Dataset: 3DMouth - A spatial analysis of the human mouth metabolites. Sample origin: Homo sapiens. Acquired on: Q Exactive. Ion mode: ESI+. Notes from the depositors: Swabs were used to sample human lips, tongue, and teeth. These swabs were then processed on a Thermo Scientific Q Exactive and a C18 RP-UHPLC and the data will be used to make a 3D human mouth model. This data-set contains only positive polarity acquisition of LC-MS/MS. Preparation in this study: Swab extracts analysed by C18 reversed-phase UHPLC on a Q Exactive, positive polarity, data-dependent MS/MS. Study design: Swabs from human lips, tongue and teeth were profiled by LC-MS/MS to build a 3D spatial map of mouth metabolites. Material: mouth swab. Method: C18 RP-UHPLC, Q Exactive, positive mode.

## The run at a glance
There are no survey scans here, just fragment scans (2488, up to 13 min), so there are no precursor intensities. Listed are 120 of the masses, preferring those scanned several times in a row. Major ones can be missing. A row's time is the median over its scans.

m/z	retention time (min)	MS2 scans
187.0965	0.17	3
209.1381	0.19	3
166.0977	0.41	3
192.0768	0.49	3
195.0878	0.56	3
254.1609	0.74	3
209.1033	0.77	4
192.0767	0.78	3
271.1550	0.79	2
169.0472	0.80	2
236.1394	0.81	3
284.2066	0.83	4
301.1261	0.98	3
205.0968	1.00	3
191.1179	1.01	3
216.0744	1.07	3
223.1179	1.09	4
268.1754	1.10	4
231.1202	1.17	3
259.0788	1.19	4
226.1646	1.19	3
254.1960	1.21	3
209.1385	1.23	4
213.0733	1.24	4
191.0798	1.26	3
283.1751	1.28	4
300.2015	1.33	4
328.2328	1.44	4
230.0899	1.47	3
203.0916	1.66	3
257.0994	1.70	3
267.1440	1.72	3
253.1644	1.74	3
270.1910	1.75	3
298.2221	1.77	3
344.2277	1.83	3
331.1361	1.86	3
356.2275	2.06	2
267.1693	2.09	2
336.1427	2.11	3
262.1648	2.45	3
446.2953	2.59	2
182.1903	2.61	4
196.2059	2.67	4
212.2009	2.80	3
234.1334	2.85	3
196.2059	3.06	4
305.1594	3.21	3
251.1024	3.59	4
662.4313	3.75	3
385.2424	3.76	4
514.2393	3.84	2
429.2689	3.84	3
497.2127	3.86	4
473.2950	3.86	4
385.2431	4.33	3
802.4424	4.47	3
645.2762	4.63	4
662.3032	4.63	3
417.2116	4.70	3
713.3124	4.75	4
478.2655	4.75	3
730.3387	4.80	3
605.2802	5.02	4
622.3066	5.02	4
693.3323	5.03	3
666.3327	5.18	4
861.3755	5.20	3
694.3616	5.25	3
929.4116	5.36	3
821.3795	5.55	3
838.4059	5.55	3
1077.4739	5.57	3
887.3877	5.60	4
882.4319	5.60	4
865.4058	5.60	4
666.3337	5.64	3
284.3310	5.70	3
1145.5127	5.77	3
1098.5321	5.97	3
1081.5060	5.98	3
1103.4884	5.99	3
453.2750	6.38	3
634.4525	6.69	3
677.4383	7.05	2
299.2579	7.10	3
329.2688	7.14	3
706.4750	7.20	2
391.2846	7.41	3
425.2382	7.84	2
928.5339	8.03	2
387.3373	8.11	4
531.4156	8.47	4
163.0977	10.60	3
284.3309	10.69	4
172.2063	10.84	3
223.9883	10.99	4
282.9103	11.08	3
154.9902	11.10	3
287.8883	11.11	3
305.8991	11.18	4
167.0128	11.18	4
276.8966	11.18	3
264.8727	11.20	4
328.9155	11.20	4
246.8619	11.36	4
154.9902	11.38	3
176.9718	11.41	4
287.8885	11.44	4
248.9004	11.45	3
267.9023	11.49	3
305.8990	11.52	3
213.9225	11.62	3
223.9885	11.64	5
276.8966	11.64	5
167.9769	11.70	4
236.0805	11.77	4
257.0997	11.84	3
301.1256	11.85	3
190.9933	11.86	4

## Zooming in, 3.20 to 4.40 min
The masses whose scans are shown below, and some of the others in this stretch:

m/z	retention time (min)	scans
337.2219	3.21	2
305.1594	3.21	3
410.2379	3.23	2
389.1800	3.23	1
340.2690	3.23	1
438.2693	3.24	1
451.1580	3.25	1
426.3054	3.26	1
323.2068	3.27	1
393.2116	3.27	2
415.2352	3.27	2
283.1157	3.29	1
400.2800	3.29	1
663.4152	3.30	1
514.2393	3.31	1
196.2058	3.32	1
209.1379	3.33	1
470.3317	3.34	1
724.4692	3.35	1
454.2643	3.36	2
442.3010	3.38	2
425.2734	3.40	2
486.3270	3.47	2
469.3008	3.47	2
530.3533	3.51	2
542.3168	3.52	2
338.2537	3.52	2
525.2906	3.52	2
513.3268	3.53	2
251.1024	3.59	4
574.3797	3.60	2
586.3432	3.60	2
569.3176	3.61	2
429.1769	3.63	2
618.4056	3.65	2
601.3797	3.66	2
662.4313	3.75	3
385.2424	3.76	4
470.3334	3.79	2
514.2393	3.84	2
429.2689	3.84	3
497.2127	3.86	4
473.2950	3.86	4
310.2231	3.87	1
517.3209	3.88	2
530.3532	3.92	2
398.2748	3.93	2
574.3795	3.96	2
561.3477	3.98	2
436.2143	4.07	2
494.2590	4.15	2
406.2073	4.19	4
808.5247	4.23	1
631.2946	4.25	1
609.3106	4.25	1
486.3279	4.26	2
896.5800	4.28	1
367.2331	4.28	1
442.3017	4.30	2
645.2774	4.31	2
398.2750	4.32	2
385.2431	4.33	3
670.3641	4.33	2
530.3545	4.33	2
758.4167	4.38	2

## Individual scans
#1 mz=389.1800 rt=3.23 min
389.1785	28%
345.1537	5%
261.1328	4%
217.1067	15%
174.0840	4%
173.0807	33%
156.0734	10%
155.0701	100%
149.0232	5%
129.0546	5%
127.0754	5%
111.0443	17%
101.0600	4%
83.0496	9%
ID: Tentatively 1,4,7,14,17-pentaoxacyclotricosane-8,13,18,23-tetrone, O=C1CCCCC(=O)OCCOC(=O)CCCCC(=O)OCCOCCO1 (C18H28O9, [M+H]+). Estimated probability 0.65.
Chance of each structure for C18H28O9 [M+H]+: 0.65 1,4,7,14,17-pentaoxacyclotricosane-8,13,18,23-tetrone, O=C1CCCCC(=O)OCCOC(=O)CCCCC(=O)OCCOCCO1; 0.35 not listed
Peak assignments: m/z 83.0496 C5H7O+; m/z 111.0443 C6H7O2+; m/z 127.0754 C7H11O2+; m/z 129.0546 C6H9O3+; m/z 149.0232 C8H5O3+; m/z 173.0807 C8H13O4+; m/z 217.1067 C10H17O5+; m/z 345.1537 C16H25O8+ loss of C2H4O; m/z 389.1785 C18H29O9+ precursor

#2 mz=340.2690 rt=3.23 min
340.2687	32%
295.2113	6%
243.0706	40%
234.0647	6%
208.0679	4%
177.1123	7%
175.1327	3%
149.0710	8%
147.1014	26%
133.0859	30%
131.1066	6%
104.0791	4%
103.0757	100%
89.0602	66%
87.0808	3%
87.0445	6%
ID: Ion C16H38NO6+, likely [M+NH4]+ of C16H34O6; structure open. Estimated probability 0.74.
Chance of each structure for C16H34O6 [M+NH4]+: 0.13 CCCCCOCCOCCOCCOCCOCCOC; 0.05 CC(C)OCCOCCOCCOCCOCCOC(C)C; 0.04 CCC(C)COCCOCCOCCOCCOCCOC; 0.78 not listed
Peak assignments: m/z 87.0445 C4H7O2+; m/z 89.0602 C4H9O2+; m/z 103.0757 C5H11O2+; m/z 131.1066 C7H15O2+; m/z 147.1014 C7H15O3+; m/z 177.1123 C8H17O4+; m/z 295.2113 C14H31O6+ loss of C2H7N; m/z 340.2687 C16H38NO6+ precursor

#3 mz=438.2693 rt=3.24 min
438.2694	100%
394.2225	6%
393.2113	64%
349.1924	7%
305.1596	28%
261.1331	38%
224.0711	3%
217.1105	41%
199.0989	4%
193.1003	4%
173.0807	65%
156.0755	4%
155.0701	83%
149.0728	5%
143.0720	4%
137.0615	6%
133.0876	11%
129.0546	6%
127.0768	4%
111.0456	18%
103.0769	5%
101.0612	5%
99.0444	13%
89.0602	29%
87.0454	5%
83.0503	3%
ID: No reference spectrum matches. Candidate ion formulas, none certain: C20H40NO9+, score 0.67. Assuming C20H40NO9+: fragment formulas: 393.2113 C18H33O9+, 305.1596 C14H25O7+, 261.1331 C12H21O6+, 173.0807 C8H13O4+, 129.0546 C6H9O3+, 99.0444 C5H7O2+, 89.0602 C4H9O2+.

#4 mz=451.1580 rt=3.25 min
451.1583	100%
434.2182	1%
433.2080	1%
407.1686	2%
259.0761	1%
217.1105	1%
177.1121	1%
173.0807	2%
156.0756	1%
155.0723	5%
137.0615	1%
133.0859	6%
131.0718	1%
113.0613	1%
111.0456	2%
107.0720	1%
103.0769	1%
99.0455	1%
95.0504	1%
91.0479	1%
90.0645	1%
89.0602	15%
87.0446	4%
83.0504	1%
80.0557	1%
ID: Tentative composition C21H24N4NaO6+. This ion alone may not settle the call. Estimated probability 0.75.
Peak assignments: m/z 87.0446 C4H7O2+; m/z 259.0761 C18H11O2+; m/z 407.1686 C20H24N4NaO4+ loss of CO2; m/z 451.1583 C21H24N4NaO6+ precursor

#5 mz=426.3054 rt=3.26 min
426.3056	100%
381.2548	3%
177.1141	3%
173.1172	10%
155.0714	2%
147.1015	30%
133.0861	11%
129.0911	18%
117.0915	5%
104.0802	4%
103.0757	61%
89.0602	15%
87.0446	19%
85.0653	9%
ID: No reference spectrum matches. Candidate ion formulas, none certain: C20H44NO8+, score 0.75. Assuming C20H44NO8+: assigned ions: 173.1172 C9H17O3+, 147.1015 C7H15O3+, 129.0911 C7H13O2+, 117.0915 C6H13O2+, 103.0757 C5H11O2+, 89.0602 C4H9O2+, 87.0446 C4H7O2+, 85.0653 C5H9O+.

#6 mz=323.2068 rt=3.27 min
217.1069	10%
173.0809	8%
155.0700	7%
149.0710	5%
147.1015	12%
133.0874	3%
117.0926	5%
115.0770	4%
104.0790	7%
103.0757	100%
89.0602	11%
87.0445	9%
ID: Ion C15H31O7+, likely [M+H]+ of C15H30O7; structure open. Estimated probability 0.88.
Peak assignments: m/z 87.0445 C4H7O2+; m/z 89.0602 C4H9O2+; m/z 103.0757 C5H11O2+; m/z 147.1015 C7H15O3+; m/z 173.0809 C8H13O4+

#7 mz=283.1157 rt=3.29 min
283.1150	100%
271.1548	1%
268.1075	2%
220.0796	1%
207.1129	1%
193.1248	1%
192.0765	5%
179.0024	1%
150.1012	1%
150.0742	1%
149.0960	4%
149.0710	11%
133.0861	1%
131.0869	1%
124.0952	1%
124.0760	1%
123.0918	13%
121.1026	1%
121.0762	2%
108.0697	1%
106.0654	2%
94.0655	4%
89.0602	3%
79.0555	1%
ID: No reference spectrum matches. No confident formula. Low-mass fragments fit 124.0760 C7H10NO+, 123.0918 C7H11N2+, 121.0762 C7H9N2+, 106.0654 C7H8N+, 94.0655 C6H8N+, 89.0602 C4H9O2+.

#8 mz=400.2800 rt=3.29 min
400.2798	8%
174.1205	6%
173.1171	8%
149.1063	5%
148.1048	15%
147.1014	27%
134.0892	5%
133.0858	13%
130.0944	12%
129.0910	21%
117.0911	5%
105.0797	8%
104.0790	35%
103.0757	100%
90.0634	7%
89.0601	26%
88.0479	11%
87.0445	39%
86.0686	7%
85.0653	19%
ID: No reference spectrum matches. No confident formula. Low-mass fragments fit 103.0757 C5H11O2+, 89.0601 C4H9O2+, 87.0445 C4H7O2+, 85.0653 C5H9O+.

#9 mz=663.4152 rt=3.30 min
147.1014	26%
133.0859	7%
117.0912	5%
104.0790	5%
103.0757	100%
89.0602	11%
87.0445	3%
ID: Tentatively COCCOCCOCCOCCOCCOCCOCCOCCOCCOCCOCCOCCOCCOCCOC (C30H62O15, [M+H]+). Estimated probability 0.61. Class: Organooxygen compounds.
Chance of each structure for C30H62O15 [M+H]+: 0.61 COCCOCCOCCOCCOCCOCCOCCOCCOCCOCCOCCOCCOCCOCCOC; 0.39 not listed
Peak assignments: m/z 89.0602 C4H9O2+; m/z 103.0757 C5H11O2+; m/z 117.0912 C6H13O2+; m/z 147.1014 C7H15O3+

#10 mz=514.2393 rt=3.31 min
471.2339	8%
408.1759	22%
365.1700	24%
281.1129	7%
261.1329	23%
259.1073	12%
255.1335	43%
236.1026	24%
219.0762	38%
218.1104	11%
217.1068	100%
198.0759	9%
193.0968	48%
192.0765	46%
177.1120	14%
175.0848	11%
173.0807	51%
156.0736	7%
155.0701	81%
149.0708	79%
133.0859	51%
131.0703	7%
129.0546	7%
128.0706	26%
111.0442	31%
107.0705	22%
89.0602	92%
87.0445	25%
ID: Ion C23H36N3O10+, likely [M+H]+ of C23H35N3O10; structure open. Estimated probability 0.90.
Peak assignments: m/z 87.0445 C4H7O2+; m/z 89.0602 C4H9O2+; m/z 107.0705 C4H11O3+; m/z 111.0442 C6H7O2+; m/z 128.0706 C6H10NO2+; m/z 129.0546 C6H9O3+; m/z 131.0703 C6H11O3+; m/z 149.0708 C8H9N2O+; m/z 173.0807 C8H13O4+; m/z 177.1120 C8H17O4+; m/z 192.0765 C9H10N3O2+; m/z 193.0968 C10H13N2O2+; m/z 198.0759 C9H12NO4+; m/z 217.1068 C10H17O5+; m/z 219.0762 C11H11N2O3+; m/z 236.1026 C11H14N3O3+; m/z 255.1335 C12H19N2O4+; m/z 259.1073 C14H15N2O3+; m/z 281.1129 C13H17N2O5+; m/z 408.1759 C19H26N3O7+; m/z 471.2339 C22H35N2O9+ loss of HNCO

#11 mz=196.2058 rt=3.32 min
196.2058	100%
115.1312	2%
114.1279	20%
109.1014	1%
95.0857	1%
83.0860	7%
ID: [M+H]+ of C13H25N, probably N,N-Dicyclohexylmethylamine, CN(C1CCCCC1)C1CCCCC1. Estimated probability 0.88. Class: Organonitrogen compounds.
Chance of each structure for C13H25N [M+H]+: 0.88 N,N-Dicyclohexylmethylamine, CN(C1CCCCC1)C1CCCCC1; 0.05 N-hept-6-enylcyclohexanamine, C=CCCCCCNC1CCCCC1; 0.07 not listed
Peak assignments: m/z 83.0860 C6H11+ (piece *C1CCCCC1); m/z 109.1014 C8H13+ loss of C5H13N; m/z 114.1279 C7H16N+ (piece *N(C)C1CCCCC1); m/z 196.2058 C13H26N+ precursor

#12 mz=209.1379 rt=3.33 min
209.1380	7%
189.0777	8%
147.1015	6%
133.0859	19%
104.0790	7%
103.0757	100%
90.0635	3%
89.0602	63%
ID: Tentatively COCCOCCOCCOCCO or a related isomer (C9H20O5, [M+H]+). Estimated probability 0.53. Class: Organooxygen compounds.
Chance of each structure for C9H20O5 [M+H]+: 0.49 COCCOCCOCCOCCO; 0.51 not listed
Peak assignments: m/z 89.0602 C4H9O2+; m/z 103.0757 C5H11O2+; m/z 147.1015 C7H15O3+ loss of C2H6O2; m/z 209.1380 C9H21O5+ precursor

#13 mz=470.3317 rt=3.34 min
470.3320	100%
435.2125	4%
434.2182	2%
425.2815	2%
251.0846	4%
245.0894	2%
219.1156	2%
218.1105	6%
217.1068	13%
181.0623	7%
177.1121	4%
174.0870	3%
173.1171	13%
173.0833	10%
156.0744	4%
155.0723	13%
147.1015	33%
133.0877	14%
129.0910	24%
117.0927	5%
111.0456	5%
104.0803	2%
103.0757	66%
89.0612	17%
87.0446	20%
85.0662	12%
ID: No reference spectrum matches. Candidate ion formulas, none certain: C22H48NO9+, score 0.42. Low-mass fragments fit 103.0757 C5H11O2+, 87.0446 C4H7O2+.

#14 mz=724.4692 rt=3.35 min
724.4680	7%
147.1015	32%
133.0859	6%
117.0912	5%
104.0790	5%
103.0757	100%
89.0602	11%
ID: Tentatively COCCOCCOCCOCCOCCOCCOCCOCCOCCOCCOCCOCCOCCOCCOCCOC (C32H66O16, [M+NH4]+). Estimated probability 0.67. Class: Organooxygen compounds.
Chance of each structure for C32H66O16 [M+NH4]+: 0.67 COCCOCCOCCOCCOCCOCCOCCOCCOCCOCCOCCOCCOCCOCCOCCOC; 0.33 not listed
Peak assignments: m/z 89.0602 C4H9O2+; m/z 103.0757 C5H11O2+; m/z 117.0912 C6H13O2+; m/z 147.1015 C7H15O3+; m/z 724.4680 C32H70NO16+ precursor

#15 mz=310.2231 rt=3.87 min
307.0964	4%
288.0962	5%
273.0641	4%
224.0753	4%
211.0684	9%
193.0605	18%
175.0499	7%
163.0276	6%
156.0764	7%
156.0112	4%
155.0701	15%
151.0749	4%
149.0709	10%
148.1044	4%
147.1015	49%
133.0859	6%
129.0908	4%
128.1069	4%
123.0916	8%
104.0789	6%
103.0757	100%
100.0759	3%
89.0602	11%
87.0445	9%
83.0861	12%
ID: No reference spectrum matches. Candidate ion formulas, none certain: C14H32NO6+, score 0.46. Low-mass fragments fit 123.0916 C7H11N2+, 103.0757 C5H11O2+, 89.0602 C4H9O2+, 87.0445 C4H7O2+, 83.0861 C6H11+.

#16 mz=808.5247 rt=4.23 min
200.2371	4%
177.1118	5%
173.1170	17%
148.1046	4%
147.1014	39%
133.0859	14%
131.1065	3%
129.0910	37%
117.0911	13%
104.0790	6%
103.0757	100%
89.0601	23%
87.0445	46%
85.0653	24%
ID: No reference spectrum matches. No confident formula. Low-mass fragments fit 117.0911 C6H13O2+, 103.0757 C5H11O2+, 89.0601 C4H9O2+, 87.0445 C4H7O2+, 85.0653 C5H9O+.

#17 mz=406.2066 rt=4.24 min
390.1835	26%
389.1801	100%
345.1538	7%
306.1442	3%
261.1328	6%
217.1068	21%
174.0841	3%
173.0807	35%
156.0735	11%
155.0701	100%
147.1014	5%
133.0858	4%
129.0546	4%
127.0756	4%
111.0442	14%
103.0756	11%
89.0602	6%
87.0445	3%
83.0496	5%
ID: Tentatively 1,4,7,14,17-pentaoxacyclotricosane-8,13,18,23-tetrone, O=C1CCCCC(=O)OCCOC(=O)CCCCC(=O)OCCOCCO1 or a related isomer (C18H28O9, [M+NH4]+). Estimated probability 0.51.
Chance of each structure for C18H28O9 [M+NH4]+: 0.36 1,4,7,14,17-pentaoxacyclotricosane-8,13,18,23-tetrone, O=C1CCCCC(=O)OCCOC(=O)CCCCC(=O)OCCOCCO1; 0.64 not listed
Peak assignments: m/z 83.0496 C5H7O+; m/z 89.0602 C4H9O2+; m/z 103.0756 C5H11O2+; m/z 111.0442 C6H7O2+; m/z 129.0546 C6H9O3+; m/z 147.1014 C7H15O3+; m/z 173.0807 C8H13O4+; m/z 217.1068 C10H17O5+; m/z 345.1538 C16H25O8+ loss of C2H7NO; m/z 389.1801 C18H29O9+ loss of NH3

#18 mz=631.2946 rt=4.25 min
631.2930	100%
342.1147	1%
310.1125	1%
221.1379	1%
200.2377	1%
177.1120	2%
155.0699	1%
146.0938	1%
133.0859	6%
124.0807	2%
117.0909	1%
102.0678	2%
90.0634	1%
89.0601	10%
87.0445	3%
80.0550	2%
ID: Tentative composition C28H48NaO14+. This ion alone may not settle the call. Estimated probability 0.54.
Peak assignments: m/z 87.0445 C4H7O2+; m/z 89.0601 C4H9O2+; m/z 117.0909 C6H13O2+; m/z 177.1120 C8H17O4+; m/z 631.2930 C28H48NaO14+ precursor

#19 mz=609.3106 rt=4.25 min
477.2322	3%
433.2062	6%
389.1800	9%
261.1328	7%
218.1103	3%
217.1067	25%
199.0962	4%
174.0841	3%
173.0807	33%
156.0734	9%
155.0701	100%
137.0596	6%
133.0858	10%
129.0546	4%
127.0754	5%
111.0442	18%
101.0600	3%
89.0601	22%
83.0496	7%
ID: Tentative composition C28H49O14+. Estimated probability 0.85.
Peak assignments: m/z 83.0496 C5H7O+; m/z 89.0601 C4H9O2+; m/z 111.0442 C6H7O2+; m/z 127.0754 C7H11O2+; m/z 137.0596 C8H9O2+; m/z 173.0807 C8H13O4+; m/z 217.1067 C10H17O5+; m/z 261.1328 C12H21O6+; m/z 389.1800 C18H29O9+; m/z 433.2062 C20H33O10+

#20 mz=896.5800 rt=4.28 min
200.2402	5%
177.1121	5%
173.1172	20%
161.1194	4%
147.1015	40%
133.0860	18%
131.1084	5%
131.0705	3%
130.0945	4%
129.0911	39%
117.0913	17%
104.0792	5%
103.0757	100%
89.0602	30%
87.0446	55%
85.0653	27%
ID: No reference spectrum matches. No confident formula. Low-mass fragments fit 129.0911 C7H13O2+, 117.0913 C6H13O2+, 103.0757 C5H11O2+, 89.0602 C4H9O2+, 87.0446 C4H7O2+, 85.0653 C5H9O+.

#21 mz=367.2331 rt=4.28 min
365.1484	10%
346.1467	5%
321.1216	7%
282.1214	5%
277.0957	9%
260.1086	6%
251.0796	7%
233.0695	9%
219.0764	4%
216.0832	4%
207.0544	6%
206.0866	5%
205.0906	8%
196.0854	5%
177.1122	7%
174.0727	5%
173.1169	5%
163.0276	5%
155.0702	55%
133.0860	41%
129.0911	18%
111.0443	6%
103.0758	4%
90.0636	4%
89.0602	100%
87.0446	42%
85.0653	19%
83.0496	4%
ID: Ion C17H35O8+, likely [M+H]+ of C17H34O8; structure open. Estimated probability 0.83. Class: Organooxygen compounds.
Chance of each structure for C17H34O8 [M+H]+: 0.20 C=CCOCCOCCOCCOCCOCCOCCOCCO; 0.10 C=C(C)OCCOCCOCCOCCOCCOCCOCCO; 0.70 not listed
Peak assignments: m/z 83.0496 C5H7O+; m/z 85.0653 C5H9O+; m/z 87.0446 C4H7O2+; m/z 89.0602 C4H9O2+; m/z 103.0758 C5H11O2+; m/z 111.0443 C6H7O2+; m/z 129.0911 C7H13O2+; m/z 173.1169 C9H17O3+; m/z 177.1122 C8H17O4+

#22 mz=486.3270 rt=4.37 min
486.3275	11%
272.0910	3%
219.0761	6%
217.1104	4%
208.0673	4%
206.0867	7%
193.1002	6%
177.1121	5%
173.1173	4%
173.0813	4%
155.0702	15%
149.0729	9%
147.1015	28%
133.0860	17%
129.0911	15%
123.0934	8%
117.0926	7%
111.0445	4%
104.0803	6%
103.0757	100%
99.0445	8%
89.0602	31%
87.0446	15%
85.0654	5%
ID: Tentatively C=CCOCCOCCOCCOCCOCCOCCOCCOCCOCCOC (C22H44O10, [M+NH4]+). Estimated probability 0.56. Class: Organooxygen compounds. A better scan would help confirm this.
Chance of each structure for C22H44O10 [M+NH4]+: 0.56 C=CCOCCOCCOCCOCCOCCOCCOCCOCCOCCOC; 0.44 not listed
Peak assignments: m/z 85.0654 C5H9O+; m/z 87.0446 C4H7O2+; m/z 89.0602 C4H9O2+; m/z 99.0445 C5H7O2+; m/z 103.0757 C5H11O2+; m/z 111.0445 C6H7O2+; m/z 129.0911 C7H13O2+; m/z 147.1015 C7H15O3+; m/z 173.0813 C8H13O4+; m/z 177.1121 C8H17O4+; m/z 486.3275 C22H48NO10+ precursor

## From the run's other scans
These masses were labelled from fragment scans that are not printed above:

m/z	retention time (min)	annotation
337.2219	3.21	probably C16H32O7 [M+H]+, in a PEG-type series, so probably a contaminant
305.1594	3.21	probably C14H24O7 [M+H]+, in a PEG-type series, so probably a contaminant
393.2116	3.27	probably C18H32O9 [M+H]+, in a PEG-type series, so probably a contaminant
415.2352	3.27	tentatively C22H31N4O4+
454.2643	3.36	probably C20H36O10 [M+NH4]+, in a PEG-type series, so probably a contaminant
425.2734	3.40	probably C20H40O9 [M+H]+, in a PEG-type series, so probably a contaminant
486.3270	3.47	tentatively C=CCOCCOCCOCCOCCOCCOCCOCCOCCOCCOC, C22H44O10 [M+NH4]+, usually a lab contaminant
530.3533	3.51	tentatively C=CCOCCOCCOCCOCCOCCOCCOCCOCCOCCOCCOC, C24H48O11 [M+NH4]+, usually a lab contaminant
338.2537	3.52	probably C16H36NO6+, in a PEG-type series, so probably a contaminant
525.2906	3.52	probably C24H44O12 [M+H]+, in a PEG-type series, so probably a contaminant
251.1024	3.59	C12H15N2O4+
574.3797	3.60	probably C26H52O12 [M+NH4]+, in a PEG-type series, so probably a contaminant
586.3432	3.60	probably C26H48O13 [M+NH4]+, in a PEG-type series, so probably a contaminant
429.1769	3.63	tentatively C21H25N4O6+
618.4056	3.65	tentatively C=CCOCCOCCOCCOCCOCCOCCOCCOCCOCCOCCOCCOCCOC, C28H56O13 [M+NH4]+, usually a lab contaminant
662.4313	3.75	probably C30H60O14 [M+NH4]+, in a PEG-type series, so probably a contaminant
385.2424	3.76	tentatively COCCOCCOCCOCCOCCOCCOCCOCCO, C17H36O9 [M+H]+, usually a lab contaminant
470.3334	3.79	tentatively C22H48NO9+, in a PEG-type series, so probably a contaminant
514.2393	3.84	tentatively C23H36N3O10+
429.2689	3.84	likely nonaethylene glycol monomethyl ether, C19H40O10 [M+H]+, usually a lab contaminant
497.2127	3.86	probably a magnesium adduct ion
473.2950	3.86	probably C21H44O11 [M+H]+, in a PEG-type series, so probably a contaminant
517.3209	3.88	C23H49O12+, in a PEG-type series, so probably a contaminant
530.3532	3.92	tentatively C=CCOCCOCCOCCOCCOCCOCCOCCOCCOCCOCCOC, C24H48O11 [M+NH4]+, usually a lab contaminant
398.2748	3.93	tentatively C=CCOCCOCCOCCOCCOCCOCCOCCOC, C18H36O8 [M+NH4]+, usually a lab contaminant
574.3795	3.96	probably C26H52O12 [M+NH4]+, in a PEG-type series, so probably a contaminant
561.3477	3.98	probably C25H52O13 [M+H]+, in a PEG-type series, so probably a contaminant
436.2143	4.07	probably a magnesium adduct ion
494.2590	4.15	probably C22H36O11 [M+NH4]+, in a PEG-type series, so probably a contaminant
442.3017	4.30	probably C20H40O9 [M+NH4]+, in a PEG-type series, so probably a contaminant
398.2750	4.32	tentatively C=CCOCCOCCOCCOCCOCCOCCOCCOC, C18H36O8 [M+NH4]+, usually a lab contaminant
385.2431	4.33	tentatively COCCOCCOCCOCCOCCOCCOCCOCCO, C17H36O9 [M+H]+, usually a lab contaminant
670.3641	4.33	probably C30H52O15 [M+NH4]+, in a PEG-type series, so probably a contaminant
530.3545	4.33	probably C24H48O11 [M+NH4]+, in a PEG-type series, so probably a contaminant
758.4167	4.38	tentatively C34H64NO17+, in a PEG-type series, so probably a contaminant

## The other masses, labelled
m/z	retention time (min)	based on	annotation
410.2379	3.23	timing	probably [M+NH4]+ of the molecule that gives 393.2116 (C18H32O9), in a PEG-type series, so probably a contaminant
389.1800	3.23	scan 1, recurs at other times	tentatively 1,4,7,14,17-pentaoxacyclotricosane-8,13,18,23-tetrone, C18H28O9 [M+H]+, usually a lab contaminant (perhaps background, or a peak's tail)
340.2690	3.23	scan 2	probably C16H34O6 [M+NH4]+
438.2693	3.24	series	probably a PEG-type polymer or detergent, one of a series 44.026 Da apart in neutral mass
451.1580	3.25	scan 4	tentatively C21H24N4NaO6+
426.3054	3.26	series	probably a PEG-type polymer or detergent, one of a series 44.026 Da apart in neutral mass
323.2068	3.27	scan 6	probably C15H30O7 [M+H]+
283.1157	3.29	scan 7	unlabelled
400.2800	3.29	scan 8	unlabelled
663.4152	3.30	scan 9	tentatively COCCOCCOCCOCCOCCOCCOCCOCCOCCOCCOCCOCCOCCOCCOC, C30H62O15 [M+H]+, usually a lab contaminant
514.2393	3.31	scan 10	probably C23H35N3O10 [M+H]+
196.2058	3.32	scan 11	likely N,N-Dicyclohexylmethylamine, C13H25N [M+H]+, usually a lab contaminant
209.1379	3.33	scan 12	tentatively COCCOCCOCCOCCO or an isomer, C9H20O5 [M+H]+, usually a lab contaminant
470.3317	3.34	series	probably a PEG-type polymer or detergent, one of a series 44.026 Da apart in neutral mass
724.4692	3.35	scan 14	tentatively COCCOCCOCCOCCOCCOCCOCCOCCOCCOCCOCCOCCOCCOCCOCCOC, C32H66O16 [M+NH4]+, usually a lab contaminant
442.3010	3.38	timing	probably [M+NH4]+ of the molecule that gives 425.2734 (C20H40O9), in a PEG-type series, so probably a contaminant
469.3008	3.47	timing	probably [M+H]+ of the molecule that gives 486.3270 (tentatively C=CCOCCOCCOCCOCCOCCOCCOCCOCCOCCOC), usually a lab contaminant
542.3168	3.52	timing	probably [M+NH4]+ of the molecule that gives 525.2906 (C24H44O12), in a PEG-type series, so probably a contaminant
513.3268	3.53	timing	probably [M+H]+ of the molecule that gives 530.3533 (tentatively C=CCOCCOCCOCCOCCOCCOCCOCCOCCOCCOCCOC), usually a lab contaminant
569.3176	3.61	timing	probably [M+H]+ of the molecule that gives 586.3432 (C26H48O13), in a PEG-type series, so probably a contaminant
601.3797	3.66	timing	probably [M+H]+ of the molecule that gives 618.4056 (tentatively C=CCOCCOCCOCCOCCOCCOCCOCCOCCOCCOCCOCCOCCOC), usually a lab contaminant
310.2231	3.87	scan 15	unlabelled
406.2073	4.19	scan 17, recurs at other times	tentatively 1,4,7,14,17-pentaoxacyclotricosane-8,13,18,23-tetrone or an isomer, C18H28O9 [M+NH4]+, usually a lab contaminant (perhaps background, or a peak's tail)
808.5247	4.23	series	probably a PEG-type polymer or detergent, one of a series 44.026 Da apart in neutral mass
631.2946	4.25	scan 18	tentatively C28H48NaO14+
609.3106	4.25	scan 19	tentatively C28H49O14+, in a PEG-type series, so probably a contaminant
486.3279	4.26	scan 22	tentatively C=CCOCCOCCOCCOCCOCCOCCOCCOCCOCCOC, C22H44O10 [M+NH4]+, usually a lab contaminant
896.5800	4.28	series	probably a PEG-type polymer or detergent, one of a series 44.026 Da apart in neutral mass
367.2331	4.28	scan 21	probably C17H34O8 [M+H]+
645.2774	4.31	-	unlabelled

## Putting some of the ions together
- At 3.27 min, 2 masses probably come from one molecule, C18H32O9, in a PEG-type series, so probably a contaminant: 393.2116 [M+H]+ and 410.2379 [M+NH4]+.
- At 3.40 min, 2 masses probably come from one molecule, C20H40O9, in a PEG-type series, so probably a contaminant: 425.2734 [M+H]+ and 442.3010 [M+NH4]+.
- At 3.47 min, 2 masses probably come from one molecule, tentatively C=CCOCCOCCOCCOCCOCCOCCOCCOCCOCCOC (C22H44O10), usually a lab contaminant: 486.3270 [M+NH4]+ and 469.3008 [M+H]+.
- At 3.51 min, 2 masses probably come from one molecule, tentatively C=CCOCCOCCOCCOCCOCCOCCOCCOCCOCCOCCOC (C24H48O11), usually a lab contaminant: 530.3533 [M+NH4]+ and 513.3268 [M+H]+.
- At 3.52 min, 2 masses probably come from one molecule, C24H44O12, in a PEG-type series, so probably a contaminant: 525.2906 [M+H]+ and 542.3168 [M+NH4]+.
- At 3.60 min, 2 masses probably come from one molecule, C26H48O13, in a PEG-type series, so probably a contaminant: 586.3432 [M+NH4]+ and 569.3176 [M+H]+.
- At 3.65 min, 2 masses probably come from one molecule, tentatively C=CCOCCOCCOCCOCCOCCOCCOCCOCCOCCOCCOCCOCCOC (C28H56O13), usually a lab contaminant: 618.4056 [M+NH4]+ and 601.3797 [M+H]+.